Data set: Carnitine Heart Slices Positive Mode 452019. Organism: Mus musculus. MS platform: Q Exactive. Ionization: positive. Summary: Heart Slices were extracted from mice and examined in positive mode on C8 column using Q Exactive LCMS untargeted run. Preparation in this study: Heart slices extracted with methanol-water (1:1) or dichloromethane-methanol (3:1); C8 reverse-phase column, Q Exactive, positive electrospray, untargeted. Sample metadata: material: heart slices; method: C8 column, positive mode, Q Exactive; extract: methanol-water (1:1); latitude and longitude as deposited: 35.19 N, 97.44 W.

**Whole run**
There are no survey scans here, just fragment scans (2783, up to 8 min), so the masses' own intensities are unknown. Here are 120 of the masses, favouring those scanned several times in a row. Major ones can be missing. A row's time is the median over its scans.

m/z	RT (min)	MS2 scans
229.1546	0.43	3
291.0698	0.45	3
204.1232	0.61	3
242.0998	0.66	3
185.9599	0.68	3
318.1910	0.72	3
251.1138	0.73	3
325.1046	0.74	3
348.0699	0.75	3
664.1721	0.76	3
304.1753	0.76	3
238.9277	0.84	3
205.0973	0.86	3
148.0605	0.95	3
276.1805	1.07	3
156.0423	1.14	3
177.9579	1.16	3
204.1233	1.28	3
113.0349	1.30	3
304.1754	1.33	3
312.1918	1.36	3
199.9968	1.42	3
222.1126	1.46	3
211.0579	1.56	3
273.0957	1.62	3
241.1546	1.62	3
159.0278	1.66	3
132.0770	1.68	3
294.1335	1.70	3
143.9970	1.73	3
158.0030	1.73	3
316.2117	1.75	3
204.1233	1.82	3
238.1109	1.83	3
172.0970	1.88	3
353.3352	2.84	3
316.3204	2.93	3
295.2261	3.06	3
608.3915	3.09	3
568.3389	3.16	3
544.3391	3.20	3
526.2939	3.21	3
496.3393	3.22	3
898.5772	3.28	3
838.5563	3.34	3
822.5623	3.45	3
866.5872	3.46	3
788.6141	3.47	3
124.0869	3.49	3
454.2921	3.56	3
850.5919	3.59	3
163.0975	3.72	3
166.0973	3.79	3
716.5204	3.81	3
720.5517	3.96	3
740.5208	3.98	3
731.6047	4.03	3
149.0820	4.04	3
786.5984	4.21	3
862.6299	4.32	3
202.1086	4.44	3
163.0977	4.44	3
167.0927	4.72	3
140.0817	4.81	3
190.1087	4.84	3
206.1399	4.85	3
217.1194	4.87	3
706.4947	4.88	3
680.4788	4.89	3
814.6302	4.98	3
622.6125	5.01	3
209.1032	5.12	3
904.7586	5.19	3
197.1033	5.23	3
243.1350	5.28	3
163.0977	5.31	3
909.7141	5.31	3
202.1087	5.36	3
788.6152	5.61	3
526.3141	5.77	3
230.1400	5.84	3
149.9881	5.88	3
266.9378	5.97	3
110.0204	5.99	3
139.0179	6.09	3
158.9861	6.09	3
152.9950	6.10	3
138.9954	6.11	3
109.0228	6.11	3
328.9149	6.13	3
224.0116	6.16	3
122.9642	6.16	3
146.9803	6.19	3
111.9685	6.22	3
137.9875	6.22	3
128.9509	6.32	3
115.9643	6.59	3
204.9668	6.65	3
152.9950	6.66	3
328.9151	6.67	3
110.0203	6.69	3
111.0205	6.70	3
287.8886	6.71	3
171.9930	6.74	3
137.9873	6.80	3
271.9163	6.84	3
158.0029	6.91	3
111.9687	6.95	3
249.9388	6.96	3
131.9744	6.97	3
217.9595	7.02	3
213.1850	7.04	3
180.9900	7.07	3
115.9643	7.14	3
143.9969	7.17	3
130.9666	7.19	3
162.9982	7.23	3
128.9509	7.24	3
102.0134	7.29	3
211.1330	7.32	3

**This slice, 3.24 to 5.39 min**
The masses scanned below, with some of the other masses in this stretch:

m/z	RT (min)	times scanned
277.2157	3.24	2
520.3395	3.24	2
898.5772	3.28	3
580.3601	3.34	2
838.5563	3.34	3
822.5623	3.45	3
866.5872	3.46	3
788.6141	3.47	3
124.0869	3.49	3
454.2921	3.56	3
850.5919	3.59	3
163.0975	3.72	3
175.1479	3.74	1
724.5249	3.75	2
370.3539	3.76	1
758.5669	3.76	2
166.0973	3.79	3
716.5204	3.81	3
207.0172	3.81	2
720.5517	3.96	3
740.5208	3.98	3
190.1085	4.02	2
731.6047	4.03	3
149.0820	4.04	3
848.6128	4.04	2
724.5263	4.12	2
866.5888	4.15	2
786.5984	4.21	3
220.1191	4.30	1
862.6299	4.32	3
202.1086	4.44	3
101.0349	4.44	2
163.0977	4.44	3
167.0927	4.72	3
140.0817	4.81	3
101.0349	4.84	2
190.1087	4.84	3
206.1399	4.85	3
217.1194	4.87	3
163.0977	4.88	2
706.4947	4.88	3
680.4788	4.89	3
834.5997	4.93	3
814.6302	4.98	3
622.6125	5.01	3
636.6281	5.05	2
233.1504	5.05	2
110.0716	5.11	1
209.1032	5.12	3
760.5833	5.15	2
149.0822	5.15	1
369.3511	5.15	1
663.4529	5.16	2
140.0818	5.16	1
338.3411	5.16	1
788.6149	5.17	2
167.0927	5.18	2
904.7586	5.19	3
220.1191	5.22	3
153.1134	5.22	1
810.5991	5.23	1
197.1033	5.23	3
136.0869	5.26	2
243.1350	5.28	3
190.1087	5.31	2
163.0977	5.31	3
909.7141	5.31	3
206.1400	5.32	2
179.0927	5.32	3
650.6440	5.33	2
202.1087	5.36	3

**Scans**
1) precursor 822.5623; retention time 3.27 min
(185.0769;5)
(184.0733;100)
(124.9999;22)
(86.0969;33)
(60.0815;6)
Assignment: Tentative composition C44H82NNaO9P+. This ion alone may not settle the call.
Peaks:
- 86.0969: C5H12N+
- 60.0815: C3H10N+

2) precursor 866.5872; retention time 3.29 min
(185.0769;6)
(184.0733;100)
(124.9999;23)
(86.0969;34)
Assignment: A weak lead: PC 40:6;O2, C48H84NO10P, [M+H]+.
Peaks:
- 184.0733: C5H15NO4P+
- 124.9999: C2H6O4P+
- 86.0969: C5H12N+

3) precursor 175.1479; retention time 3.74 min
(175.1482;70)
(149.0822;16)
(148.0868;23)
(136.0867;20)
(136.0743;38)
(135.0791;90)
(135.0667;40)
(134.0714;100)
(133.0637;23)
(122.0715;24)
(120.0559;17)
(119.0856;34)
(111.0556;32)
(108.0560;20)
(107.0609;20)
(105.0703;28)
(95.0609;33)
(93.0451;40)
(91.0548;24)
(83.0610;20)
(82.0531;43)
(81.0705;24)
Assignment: Tentative composition C13H19+. Possibly formed in the source. Some main peaks are unassigned, so the spectrum may be mixed.

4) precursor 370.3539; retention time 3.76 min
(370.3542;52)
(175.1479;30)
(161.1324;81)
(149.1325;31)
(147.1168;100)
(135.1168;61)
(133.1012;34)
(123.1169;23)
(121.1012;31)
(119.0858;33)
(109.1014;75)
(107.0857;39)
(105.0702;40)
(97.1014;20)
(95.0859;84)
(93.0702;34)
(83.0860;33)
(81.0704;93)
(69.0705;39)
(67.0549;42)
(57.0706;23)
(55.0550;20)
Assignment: Ion formula C27H45+; adduct and structure open. The selected precursor is its M+1 isotope peak.

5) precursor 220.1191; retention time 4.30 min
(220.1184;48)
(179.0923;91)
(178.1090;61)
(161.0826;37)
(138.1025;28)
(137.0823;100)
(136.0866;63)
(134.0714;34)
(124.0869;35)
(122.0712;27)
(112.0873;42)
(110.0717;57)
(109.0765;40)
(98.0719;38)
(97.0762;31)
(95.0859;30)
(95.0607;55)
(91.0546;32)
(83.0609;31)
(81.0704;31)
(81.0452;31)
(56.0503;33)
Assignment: Tentative composition C10H14N5O+.
Peaks:
- 220.1184: C10H14N5O+ (precursor)
- 179.0923: C8H11N4O+ (loss of C2H3N)
- 178.1090: C8H12N5+ (loss of C2H2O)
- 161.0826: C8H9N4+ (loss of C2H5NO)
- 138.1025: C7H12N3+ (loss of C3H2N2O)
- 137.0823: C6H9N4+ (loss of C4H5NO)
- 136.0866: C7H10N3+ (loss of C3H4N2O)
- 134.0714: C7H8N3+ (loss of C3H6N2O)
- 124.0869: C6H10N3+ (loss of C4H4N2O)
- 122.0712: C6H8N3+ (loss of C4H6N2O)
- 112.0873: C5H10N3+
- 110.0717: C5H8N3+
- 109.0765: C6H9N2+
- 98.0719: C4H8N3+
- 97.0762: C5H9N2+
- 95.0859: C7H11+
- 95.0607: C5H7N2+
- 91.0546: C7H7+
- 83.0609: C4H7N2+
- 81.0704: C6H9+
- 81.0452: C4H5N2+
- 56.0503: C3H6N+

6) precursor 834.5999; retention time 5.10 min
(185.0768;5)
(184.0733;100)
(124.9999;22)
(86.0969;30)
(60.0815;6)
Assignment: Lipid: PC 40:6 (C48H84NO8P, [M+H]+).
Peaks:
- 184.0733: C5H15NO4P+
- 124.9999: C2H6O4P+
- 86.0969: C5H12N+
- 60.0815: C3H10N+

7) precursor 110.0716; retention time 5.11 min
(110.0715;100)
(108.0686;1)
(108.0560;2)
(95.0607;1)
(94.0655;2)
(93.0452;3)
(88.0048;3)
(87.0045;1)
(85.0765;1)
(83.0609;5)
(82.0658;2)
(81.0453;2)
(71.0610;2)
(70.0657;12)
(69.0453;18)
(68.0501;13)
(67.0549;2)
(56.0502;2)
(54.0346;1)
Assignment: Ion formula C5H8N3+; adduct and structure open.
Peaks:
- 93.0452: C5H5N2+ (loss of NH3)
- 83.0609: C4H7N2+ (loss of HCN)
- 81.0453: C4H5N2+ (loss of CH3N)
- 71.0610: C3H7N2+ (loss of C2HN)
- 70.0657: C4H8N+ (loss of CN2)
- 69.0453: C3H5N2+ (loss of C2H3N)
- 68.0501: C4H6N+ (loss of CH2N2)
- 56.0502: C3H6N+ (loss of C2H2N2)
- 54.0346: C3H4N+ (loss of C2H4N2)

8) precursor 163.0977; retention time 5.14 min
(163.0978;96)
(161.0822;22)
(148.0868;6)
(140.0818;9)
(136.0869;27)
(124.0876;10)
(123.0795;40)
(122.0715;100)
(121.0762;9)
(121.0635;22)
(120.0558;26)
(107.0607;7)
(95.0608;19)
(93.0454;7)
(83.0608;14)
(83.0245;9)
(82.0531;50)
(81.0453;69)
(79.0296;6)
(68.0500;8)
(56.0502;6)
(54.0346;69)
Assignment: Ion formula C8H11N4+; adduct and structure open.
Peaks:
- 163.0978: C8H11N4+ (precursor)
- 136.0869: C7H10N3+ (loss of HCN)
- 124.0876: C6H10N3+ (loss of C2HN)
- 123.0795: C6H9N3+•
- 122.0715: C6H8N3+ (loss of C2H3N)
- 121.0762: C7H9N2+ (loss of CH2N2)
- 121.0635: C6H7N3+•
- 120.0558: C6H6N3+ (loss of C2H5N)
- 107.0607: C6H7N2+ (loss of C2H4N2)
- 95.0608: C5H7N2+ (loss of C3H4N2)
- 93.0454: C5H5N2+ (loss of C3H6N2)
- 83.0608: C4H7N2+ (loss of C4H4N2)
- 81.0453: C4H5N2+ (loss of C4H6N2)
- 79.0296: C4H3N2+ (loss of C4H8N2)
- 68.0500: C4H6N+ (loss of C4H5N3)
- 56.0502: C3H6N+
- 54.0346: C3H4N+

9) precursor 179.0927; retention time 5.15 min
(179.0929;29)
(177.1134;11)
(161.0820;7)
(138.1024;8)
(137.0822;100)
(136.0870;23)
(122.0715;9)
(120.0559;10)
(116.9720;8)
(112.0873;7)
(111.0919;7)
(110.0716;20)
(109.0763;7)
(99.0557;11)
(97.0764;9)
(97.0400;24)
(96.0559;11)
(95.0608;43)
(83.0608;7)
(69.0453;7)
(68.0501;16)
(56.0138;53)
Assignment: Tentative composition C8H11N4O+.
Peaks:
- 179.0929: C8H11N4O+ (precursor)
- 161.0820: C8H9N4+ (loss of H2O)
- 137.0822: C6H9N4+ (loss of C2H2O)
- 136.0870: C7H10N3+ (loss of HNCO)
- 122.0715: C6H8N3+ (loss of C2H3NO)
- 120.0559: C6H6N3+ (loss of C2H5NO)
- 112.0873: C5H10N3+ (loss of C3HNO)
- 111.0919: C6H11N2+ (loss of C2N2O)
- 110.0716: C5H8N3+ (loss of C3H3NO)
- 109.0763: C6H9N2+ (loss of C2H2N2O)
- 99.0557: C4H7N2O+ (loss of C4H4N2)
- 97.0764: C5H9N2+ (loss of C3H2N2O)
- 97.0400: C4H5N2O+ (loss of C4H6N2)
- 96.0559: C4H6N3+ (loss of C4H5NO)
- 95.0608: C5H7N2+ (loss of C3H4N2O)
- 83.0608: C4H7N2+ (loss of C4H4N2O)
- 69.0453: C3H5N2+
- 68.0501: C4H6N+
- 56.0138: C2H2NO+

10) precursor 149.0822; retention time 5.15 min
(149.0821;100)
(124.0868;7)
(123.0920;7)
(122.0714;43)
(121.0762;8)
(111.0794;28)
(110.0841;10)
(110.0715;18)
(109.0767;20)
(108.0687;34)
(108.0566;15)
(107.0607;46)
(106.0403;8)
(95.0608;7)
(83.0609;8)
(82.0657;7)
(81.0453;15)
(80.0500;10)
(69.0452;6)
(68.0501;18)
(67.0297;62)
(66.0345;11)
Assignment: Ion formula C7H9N4+; adduct and structure open.
Peaks:
- 149.0821: C7H9N4+ (precursor)
- 122.0714: C6H8N3+ (loss of HCN)
- 110.0715: C5H8N3+ (loss of C2HN)
- 109.0767: C6H9N2+ (loss of CN2)
- 108.0687: C6H8N2+•
- 108.0566: C5H6N3+ (loss of C2H3N)
- 107.0607: C6H7N2+ (loss of CH2N2)
- 106.0403: C5H4N3+ (loss of C2H5N)
- 95.0608: C5H7N2+ (loss of C2H2N2)
- 83.0609: C4H7N2+ (loss of C3H2N2)
- 82.0657: C5H8N+ (loss of C2HN3)
- 81.0453: C4H5N2+ (loss of C3H4N2)
- 80.0500: C5H6N+ (loss of C2H3N3)
- 69.0452: C3H5N2+ (loss of C4H4N2)
- 68.0501: C4H6N+ (loss of C3H3N3)
- 67.0297: C3H3N2+ (loss of C4H6N2)
- 66.0345: C4H4N+ (loss of C3H5N3)

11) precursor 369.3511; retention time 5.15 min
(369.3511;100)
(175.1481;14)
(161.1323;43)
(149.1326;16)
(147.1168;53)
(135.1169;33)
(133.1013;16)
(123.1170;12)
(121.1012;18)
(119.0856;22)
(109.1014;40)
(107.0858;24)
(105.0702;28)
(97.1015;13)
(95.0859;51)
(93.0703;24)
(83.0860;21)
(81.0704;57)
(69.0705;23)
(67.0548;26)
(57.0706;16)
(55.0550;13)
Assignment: Ion formula C27H45+; adduct and structure open. Class: Steroids and steroid derivatives.
Peaks:
- 369.3511: C27H45+ (precursor)
- 175.1481: C13H19+
- 161.1323: C12H17+
- 149.1326: C11H17+
- 147.1168: C11H15+
- 135.1169: C10H15+
- 133.1013: C10H13+
- 123.1170: C9H15+
- 121.1012: C9H13+
- 119.0856: C9H11+
- 109.1014: C8H13+
- 107.0858: C8H11+
- 105.0702: C8H9+
- 97.1015: C7H13+
- 95.0859: C7H11+
- 93.0703: C7H9+
- 83.0860: C6H11+
- 81.0704: C6H9+
- 69.0705: C5H9+
- 67.0548: C5H7+
- 57.0706: C4H9+
- 55.0550: C4H7+

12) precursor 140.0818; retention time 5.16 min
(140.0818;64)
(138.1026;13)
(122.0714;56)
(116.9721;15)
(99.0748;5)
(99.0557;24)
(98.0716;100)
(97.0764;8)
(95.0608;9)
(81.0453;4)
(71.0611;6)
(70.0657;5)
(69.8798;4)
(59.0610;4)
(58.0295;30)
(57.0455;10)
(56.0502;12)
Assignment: Ion C6H10N3O+, likely [M+H]+ of C6H9N3O; structure open.
Peaks:
- 140.0818: C6H10N3O+ (precursor)
- 122.0714: C6H8N3+ (loss of H2O)
- 99.0557: C4H7N2O+ (loss of C2H3N)
- 98.0716: C4H8N3+ (loss of C2H2O)
- 97.0764: C5H9N2+ (loss of HNCO)
- 95.0608: C5H7N2+ (loss of CH3NO)
- 81.0453: C4H5N2+ (loss of C2H5NO)
- 71.0611: C3H7N2+ (loss of C3H3NO)
- 70.0657: C4H8N+ (loss of C2H2N2O)
- 59.0610: C2H7N2+ (loss of C4H3NO)
- 58.0295: C2H4NO+ (loss of C4H6N2)
- 57.0455: C2H5N2+ (loss of C4H5NO)
- 56.0502: C3H6N+ (loss of C3H4N2O)

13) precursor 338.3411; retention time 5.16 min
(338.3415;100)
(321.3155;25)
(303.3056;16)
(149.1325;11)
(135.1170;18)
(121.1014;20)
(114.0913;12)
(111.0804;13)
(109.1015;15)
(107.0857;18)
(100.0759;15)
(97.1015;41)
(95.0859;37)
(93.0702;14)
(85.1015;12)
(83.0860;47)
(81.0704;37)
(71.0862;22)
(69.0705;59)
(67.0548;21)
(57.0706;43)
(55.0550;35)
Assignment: C22H43NO, seen as [M+H]+: FA 22:1 amide.
Peaks:
- 338.3415: C22H44NO+ (precursor)
- 321.3155: C22H41O+ (loss of NH3)
- 303.3056: C22H39+ (loss of H2O + NH3)
- 149.1325: C11H17+
- 135.1170: C10H15+
- 121.1014: C9H13+
- 114.0913: C6H12NO+
- 111.0804: C7H11O+
- 109.1015: C8H13+
- 107.0857: C8H11+
- 100.0759: C5H10NO+
- 97.1015: C7H13+
- 95.0859: C7H11+
- 93.0702: C7H9+
- 85.1015: C6H13+
- 83.0860: C6H11+
- 81.0704: C6H9+
- 71.0862: C5H11+
- 69.0705: C5H9+
- 67.0548: C5H7+
- 57.0706: C4H9+
- 55.0550: C4H7+

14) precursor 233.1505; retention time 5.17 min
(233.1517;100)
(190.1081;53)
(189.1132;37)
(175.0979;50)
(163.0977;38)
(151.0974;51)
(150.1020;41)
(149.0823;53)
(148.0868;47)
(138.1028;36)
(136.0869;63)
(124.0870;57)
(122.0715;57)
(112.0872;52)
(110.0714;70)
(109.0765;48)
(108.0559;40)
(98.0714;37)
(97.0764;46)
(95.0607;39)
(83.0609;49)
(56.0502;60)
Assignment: Ion formula C11H17N6+; adduct and structure open. This ion alone may not settle the call.
Peaks:
- 233.1517: C11H17N6+ (precursor)
- 189.1132: C10H13N4+ (loss of CH4N2)
- 175.0979: C9H11N4+ (loss of C2H6N2)
- 163.0977: C8H11N4+ (loss of C3H6N2)
- 151.0974: C7H11N4+ (loss of C4H6N2)
- 149.0823: C7H9N4+ (loss of C4H8N2)
- 148.0868: C8H10N3+ (loss of C3H7N3)
- 138.1028: C7H12N3+ (loss of C4H5N3)
- 136.0869: C7H10N3+ (loss of C4H7N3)
- 124.0870: C6H10N3+
- 122.0715: C6H8N3+
- 112.0872: C5H10N3+
- 110.0714: C5H8N3+
- 109.0765: C6H9N2+
- 108.0559: C5H6N3+
- 98.0714: C4H8N3+
- 97.0764: C5H9N2+
- 95.0607: C5H7N2+
- 83.0609: C4H7N2+
- 56.0502: C3H6N+

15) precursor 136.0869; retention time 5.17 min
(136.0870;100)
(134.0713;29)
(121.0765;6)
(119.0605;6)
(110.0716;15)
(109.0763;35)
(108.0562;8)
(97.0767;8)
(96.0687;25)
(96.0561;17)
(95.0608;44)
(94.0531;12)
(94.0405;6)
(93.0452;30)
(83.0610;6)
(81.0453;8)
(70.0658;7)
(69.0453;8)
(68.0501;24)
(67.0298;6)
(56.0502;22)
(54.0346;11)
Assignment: Ion formula C7H10N3+; adduct and structure open.
Peaks:
- 136.0870: C7H10N3+ (precursor)
- 119.0605: C7H7N2+ (loss of NH3)
- 110.0716: C5H8N3+ (loss of C2H2)
- 109.0763: C6H9N2+ (loss of HCN)
- 108.0562: C5H6N3+ (loss of C2H4)
- 97.0767: C5H9N2+ (loss of C2HN)
- 96.0561: C4H6N3+ (loss of C3H4)
- 95.0608: C5H7N2+ (loss of C2H3N)
- 94.0531: C5H6N2+•
- 94.0405: C4H4N3+ (loss of C3H6)
- 93.0452: C5H5N2+ (loss of C2H5N)
- 83.0610: C4H7N2+ (loss of C3H3N)
- 81.0453: C4H5N2+ (loss of C3H5N)
- 70.0658: C4H8N+ (loss of C3H2N2)
- 69.0453: C3H5N2+ (loss of C4H5N)
- 68.0501: C4H6N+ (loss of C3H4N2)
- 67.0298: C3H3N2+ (loss of C4H7N)
- 56.0502: C3H6N+ (loss of C4H4N2)
- 54.0346: C3H4N+ (loss of C4H6N2)

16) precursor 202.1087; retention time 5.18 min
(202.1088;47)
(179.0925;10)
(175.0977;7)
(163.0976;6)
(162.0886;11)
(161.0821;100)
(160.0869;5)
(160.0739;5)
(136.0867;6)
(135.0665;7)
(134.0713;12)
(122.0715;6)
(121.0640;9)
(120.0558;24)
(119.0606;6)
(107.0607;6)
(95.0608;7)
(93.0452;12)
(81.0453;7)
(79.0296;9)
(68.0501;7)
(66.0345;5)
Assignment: Ion formula C10H12N5+; adduct and structure open.
Peaks:
- 202.1088: C10H12N5+ (precursor)
- 175.0977: C9H11N4+ (loss of HCN)
- 163.0976: C8H11N4+ (loss of C2HN)
- 161.0821: C8H9N4+ (loss of C2H3N)
- 160.0869: C9H10N3+ (loss of CH2N2)
- 136.0867: C7H10N3+ (loss of C3H2N2)
- 135.0665: C6H7N4+ (loss of C4H5N)
- 134.0713: C7H8N3+ (loss of C3H4N2)
- 122.0715: C6H8N3+ (loss of C4H4N2)
- 120.0558: C6H6N3+ (loss of C4H6N2)
- 119.0606: C7H7N2+ (loss of C3H5N3)
- 107.0607: C6H7N2+ (loss of C4H5N3)
- 95.0608: C5H7N2+
- 93.0452: C5H5N2+
- 81.0453: C4H5N2+
- 79.0296: C4H3N2+
- 68.0501: C4H6N+
- 66.0345: C4H4N+

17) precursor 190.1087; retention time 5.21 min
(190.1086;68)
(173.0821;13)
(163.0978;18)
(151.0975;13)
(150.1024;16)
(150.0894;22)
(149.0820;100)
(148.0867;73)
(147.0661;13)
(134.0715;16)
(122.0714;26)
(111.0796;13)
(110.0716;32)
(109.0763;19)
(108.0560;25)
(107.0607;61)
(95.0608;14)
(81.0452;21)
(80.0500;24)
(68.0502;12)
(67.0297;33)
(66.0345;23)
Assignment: Ion formula C9H12N5+; adduct and structure open.
Peaks:
- 190.1086: C9H12N5+ (precursor)
- 173.0821: C9H9N4+ (loss of NH3)
- 163.0978: C8H11N4+ (loss of HCN)
- 151.0975: C7H11N4+ (loss of C2HN)
- 150.1024: C8H12N3+ (loss of CN2)
- 149.0820: C7H9N4+ (loss of C2H3N)
- 148.0867: C8H10N3+ (loss of CH2N2)
- 147.0661: C7H7N4+ (loss of C2H5N)
- 134.0715: C7H8N3+ (loss of C2H4N2)
- 122.0714: C6H8N3+ (loss of C3H4N2)
- 110.0716: C5H8N3+ (loss of C4H4N2)
- 109.0763: C6H9N2+ (loss of C3H3N3)
- 108.0560: C5H6N3+ (loss of C4H6N2)
- 107.0607: C6H7N2+ (loss of C3H5N3)
- 95.0608: C5H7N2+ (loss of C4H5N3)
- 81.0452: C4H5N2+
- 80.0500: C5H6N+
- 68.0502: C4H6N+
- 67.0297: C3H3N2+
- 66.0345: C4H4N+

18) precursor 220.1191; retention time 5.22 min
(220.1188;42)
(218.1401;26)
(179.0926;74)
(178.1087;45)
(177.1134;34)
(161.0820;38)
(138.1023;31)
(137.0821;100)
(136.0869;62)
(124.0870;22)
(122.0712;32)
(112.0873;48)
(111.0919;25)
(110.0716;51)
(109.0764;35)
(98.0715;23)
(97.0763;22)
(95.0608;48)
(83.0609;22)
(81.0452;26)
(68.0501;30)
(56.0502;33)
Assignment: Ion formula C10H14N5O+; adduct and structure open. This ion alone may not settle the call.
Peaks:
- 220.1188: C10H14N5O+ (precursor)
- 179.0926: C8H11N4O+ (loss of C2H3N)
- 178.1087: C8H12N5+ (loss of C2H2O)
- 161.0820: C8H9N4+ (loss of C2H5NO)
- 138.1023: C7H12N3+ (loss of C3H2N2O)
- 137.0821: C6H9N4+ (loss of C4H5NO)
- 136.0869: C7H10N3+ (loss of C3H4N2O)
- 124.0870: C6H10N3+ (loss of C4H4N2O)
- 122.0712: C6H8N3+ (loss of C4H6N2O)
- 112.0873: C5H10N3+
- 111.0919: C6H11N2+
- 110.0716: C5H8N3+
- 109.0764: C6H9N2+
- 98.0715: C4H8N3+
- 97.0763: C5H9N2+
- 95.0608: C5H7N2+
- 83.0609: C4H7N2+
- 81.0452: C4H5N2+
- 68.0501: C4H6N+
- 56.0502: C3H6N+

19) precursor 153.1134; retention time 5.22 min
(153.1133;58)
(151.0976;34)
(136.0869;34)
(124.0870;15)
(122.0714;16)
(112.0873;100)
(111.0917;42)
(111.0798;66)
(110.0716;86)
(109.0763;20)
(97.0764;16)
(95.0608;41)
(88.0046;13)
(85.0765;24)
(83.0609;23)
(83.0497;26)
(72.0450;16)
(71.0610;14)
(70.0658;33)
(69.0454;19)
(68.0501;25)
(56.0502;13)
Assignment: Ion formula C7H13N4+; adduct and structure open.
Peaks:
- 153.1133: C7H13N4+ (precursor)
- 136.0869: C7H10N3+ (loss of NH3)
- 124.0870: C6H10N3+ (loss of CH3N)
- 122.0714: C6H8N3+ (loss of CH5N)
- 112.0873: C5H10N3+ (loss of C2H3N)
- 111.0917: C6H11N2+ (loss of CH2N2)
- 110.0716: C5H8N3+ (loss of C2H5N)
- 109.0763: C6H9N2+ (loss of CH4N2)
- 97.0764: C5H9N2+ (loss of C2H4N2)
- 95.0608: C5H7N2+ (loss of C2H6N2)
- 85.0765: C4H9N2+ (loss of C3H4N2)
- 83.0609: C4H7N2+ (loss of C3H6N2)
- 71.0610: C3H7N2+ (loss of C4H6N2)
- 70.0658: C4H8N+ (loss of C3H5N3)
- 69.0454: C3H5N2+ (loss of C4H8N2)
- 68.0501: C4H6N+ (loss of C3H7N3)
- 56.0502: C3H6N+ (loss of C4H7N3)

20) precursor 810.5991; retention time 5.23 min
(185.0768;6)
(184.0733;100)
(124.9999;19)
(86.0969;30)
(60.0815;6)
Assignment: Ion C46H85NO8P+, likely [M+H]+ of C46H84NO8P; structure open.
Peaks:
- 184.0733: C5H15NO4P+
- 124.9999: C2H6O4P+
- 86.0969: C5H12N+
- 60.0815: C3H10N+

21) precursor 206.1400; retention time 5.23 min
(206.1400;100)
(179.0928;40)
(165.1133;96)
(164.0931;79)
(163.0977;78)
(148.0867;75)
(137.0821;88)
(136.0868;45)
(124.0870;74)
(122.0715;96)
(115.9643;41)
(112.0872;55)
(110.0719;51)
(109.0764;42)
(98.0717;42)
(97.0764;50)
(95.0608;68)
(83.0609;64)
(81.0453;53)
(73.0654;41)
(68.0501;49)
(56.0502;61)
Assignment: Tentative composition C10H16N5+.
Peaks:
- 206.1400: C10H16N5+ (precursor)
- 165.1133: C8H13N4+ (loss of C2H3N)
- 164.0931: C7H10N5+ (loss of C3H6)
- 163.0977: C8H11N4+ (loss of C2H5N)
- 148.0867: C8H10N3+ (loss of C2H6N2)
- 137.0821: C6H9N4+ (loss of C4H7N)
- 136.0868: C7H10N3+ (loss of C3H6N2)
- 124.0870: C6H10N3+ (loss of C4H6N2)
- 122.0715: C6H8N3+ (loss of C4H8N2)
- 112.0872: C5H10N3+ (loss of C5H6N2)
- 110.0719: C5H8N3+ (loss of C5H8N2)
- 109.0764: C6H9N2+ (loss of C4H7N3)
- 98.0717: C4H8N3+
- 97.0764: C5H9N2+
- 95.0608: C5H7N2+
- 83.0609: C4H7N2+
- 81.0453: C4H5N2+
- 68.0501: C4H6N+
- 56.0502: C3H6N+

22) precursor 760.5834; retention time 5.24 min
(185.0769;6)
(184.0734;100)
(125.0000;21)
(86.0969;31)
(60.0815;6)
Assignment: Level 3: PC 34:1 | C42H82NO8P | [M+H]+.
Peaks:
- 184.0734: C5H15NO4P+
- 125.0000: C2H6O4P+
- 86.0969: C5H12N+
- 60.0815: C3H10N+

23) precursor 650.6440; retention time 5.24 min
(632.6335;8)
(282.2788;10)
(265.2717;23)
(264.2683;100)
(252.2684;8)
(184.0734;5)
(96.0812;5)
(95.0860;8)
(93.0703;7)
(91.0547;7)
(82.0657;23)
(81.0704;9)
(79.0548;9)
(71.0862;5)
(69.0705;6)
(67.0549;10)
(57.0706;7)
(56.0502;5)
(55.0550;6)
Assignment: Fragments are those of a ceramide. Mass fits Cer 18:1;O2/24:0, C42H83NO3, as [M+H]+. Double-bond positions are not determined.
Peaks:
- 632.6335: C42H82NO2+ (loss of H2O)
- 282.2788: C18H36NO+
- 264.2683: C18H34N+
- 252.2684: C17H34N+
- 96.0812: C6H10N+
- 95.0860: C7H11+
- 93.0703: C7H9+
- 91.0547: C7H7+
- 82.0657: C5H8N+
- 81.0704: C6H9+
- 79.0548: C6H7+
- 71.0862: C5H11+
- 69.0705: C5H9+
- 67.0549: C5H7+
- 57.0706: C4H9+
- 56.0502: C3H6N+
- 55.0550: C4H7+

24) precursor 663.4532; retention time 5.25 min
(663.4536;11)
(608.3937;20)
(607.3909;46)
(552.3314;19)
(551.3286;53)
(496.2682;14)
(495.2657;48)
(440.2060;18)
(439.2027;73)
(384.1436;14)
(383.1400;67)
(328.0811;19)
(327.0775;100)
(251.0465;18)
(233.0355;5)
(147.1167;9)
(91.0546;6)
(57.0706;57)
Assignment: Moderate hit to Tris(2,4-di-tert-butylphenyl)phosphate, CC(C)(C)c1ccc(OP(=O)(Oc2ccc(C(C)(C)C)cc2C(C)(C)C)Oc2ccc(C(C)(C)C)cc2C(C)(C)C)c(C(C)(C)C)c1; C42H63O4P as [M+H]+. The formula is firmer than the structure.
Peaks:
- 663.4536: C42H64O4P+ (precursor)
- 607.3909: C38H56O4P+ (loss of C4H8)
- 551.3286: C34H48O4P+
- 495.2657: C30H40O4P+
- 439.2027: C26H32O4P+
- 383.1400: C22H24O4P+
- 327.0775: C18H16O4P+

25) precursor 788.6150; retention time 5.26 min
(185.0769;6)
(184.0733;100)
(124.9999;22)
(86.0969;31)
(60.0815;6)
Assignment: Lipid: PC 36:1 (C44H86NO8P, [M+H]+). Sum composition; the individual chains are not resolved.
Peaks:
- 184.0733: C5H15NO4P+
- 124.9999: C2H6O4P+
- 86.0969: C5H12N+
- 60.0815: C3H10N+

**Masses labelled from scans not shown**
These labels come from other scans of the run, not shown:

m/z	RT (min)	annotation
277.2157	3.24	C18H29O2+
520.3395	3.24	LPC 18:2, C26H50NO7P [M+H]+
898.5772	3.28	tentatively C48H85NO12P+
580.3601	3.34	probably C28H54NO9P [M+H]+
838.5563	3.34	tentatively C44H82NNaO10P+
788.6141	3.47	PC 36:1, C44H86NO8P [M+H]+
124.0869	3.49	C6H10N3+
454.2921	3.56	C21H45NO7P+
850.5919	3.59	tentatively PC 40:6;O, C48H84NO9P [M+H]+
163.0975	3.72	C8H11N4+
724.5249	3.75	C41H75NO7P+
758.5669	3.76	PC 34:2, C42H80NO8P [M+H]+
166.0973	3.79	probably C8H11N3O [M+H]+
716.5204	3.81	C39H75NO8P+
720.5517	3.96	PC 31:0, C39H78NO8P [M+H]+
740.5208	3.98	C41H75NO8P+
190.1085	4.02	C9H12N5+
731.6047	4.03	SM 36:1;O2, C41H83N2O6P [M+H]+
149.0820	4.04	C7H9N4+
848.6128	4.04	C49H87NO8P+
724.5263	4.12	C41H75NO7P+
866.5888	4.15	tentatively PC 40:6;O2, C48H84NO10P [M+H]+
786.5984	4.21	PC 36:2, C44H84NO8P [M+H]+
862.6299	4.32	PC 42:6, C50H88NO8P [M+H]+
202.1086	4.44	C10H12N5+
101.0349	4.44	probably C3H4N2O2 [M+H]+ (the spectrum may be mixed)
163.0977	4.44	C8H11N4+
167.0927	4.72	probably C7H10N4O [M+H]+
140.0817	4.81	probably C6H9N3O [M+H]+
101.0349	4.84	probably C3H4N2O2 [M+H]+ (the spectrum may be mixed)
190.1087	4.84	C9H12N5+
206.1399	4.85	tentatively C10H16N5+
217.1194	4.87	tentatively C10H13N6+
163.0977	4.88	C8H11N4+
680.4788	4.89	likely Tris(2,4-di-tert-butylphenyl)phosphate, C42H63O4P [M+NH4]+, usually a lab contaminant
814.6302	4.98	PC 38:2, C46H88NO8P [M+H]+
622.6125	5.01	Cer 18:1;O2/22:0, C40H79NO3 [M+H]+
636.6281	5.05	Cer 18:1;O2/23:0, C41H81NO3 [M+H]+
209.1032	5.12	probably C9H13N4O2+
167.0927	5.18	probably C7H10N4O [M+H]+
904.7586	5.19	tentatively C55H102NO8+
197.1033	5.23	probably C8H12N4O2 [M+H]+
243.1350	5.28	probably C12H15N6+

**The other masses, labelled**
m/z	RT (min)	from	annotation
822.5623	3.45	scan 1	tentatively C44H82NNaO9P+
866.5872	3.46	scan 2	tentatively PC 40:6;O2, C48H84NO10P [M+H]+
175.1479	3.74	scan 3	tentatively C13H19+ (the spectrum may be mixed)
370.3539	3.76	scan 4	perhaps an isotope peak of C27H45+
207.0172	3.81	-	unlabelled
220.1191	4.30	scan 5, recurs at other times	tentatively C10H14N5O+ (perhaps background, or a peak's tail)
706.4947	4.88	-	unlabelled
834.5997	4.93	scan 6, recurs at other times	PC 40:6, C48H84NO8P [M+H]+ (perhaps background, or a peak's tail)
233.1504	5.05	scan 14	probably C11H17N6+
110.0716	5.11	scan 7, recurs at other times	C5H8N3+ (perhaps background, or a peak's tail)
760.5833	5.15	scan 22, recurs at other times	PC 34:1, C42H82NO8P [M+H]+ (perhaps background, or a peak's tail)
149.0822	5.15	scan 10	C7H9N4+
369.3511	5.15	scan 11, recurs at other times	C27H45+ (perhaps background, or a peak's tail)
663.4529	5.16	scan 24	tentatively Tris(2,4-di-tert-butylphenyl)phosphate or an isomer, C42H63O4P [M+H]+, usually a lab contaminant
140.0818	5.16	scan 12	probably C6H9N3O [M+H]+
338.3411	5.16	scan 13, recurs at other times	putatively FA 22:1 amide, C22H43NO [M+H]+, usually a lab contaminant (perhaps background, or a peak's tail)
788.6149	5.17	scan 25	PC 36:1, C44H86NO8P [M+H]+
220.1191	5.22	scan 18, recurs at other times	probably C10H14N5O+ (perhaps background, or a peak's tail)
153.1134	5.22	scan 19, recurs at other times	C7H13N4+ (perhaps background, or a peak's tail)
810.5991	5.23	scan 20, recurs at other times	probably C46H84NO8P [M+H]+ (perhaps background, or a peak's tail)
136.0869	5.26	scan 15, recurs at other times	C7H10N3+ (perhaps background, or a peak's tail)
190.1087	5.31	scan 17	C9H12N5+
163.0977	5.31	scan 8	C8H11N4+
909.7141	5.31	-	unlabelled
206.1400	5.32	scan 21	tentatively C10H16N5+
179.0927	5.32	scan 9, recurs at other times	tentatively C8H11N4O+ (perhaps background, or a peak's tail)
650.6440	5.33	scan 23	Cer 18:1;O2/24:0, C42H83NO3 [M+H]+
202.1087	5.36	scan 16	C10H12N5+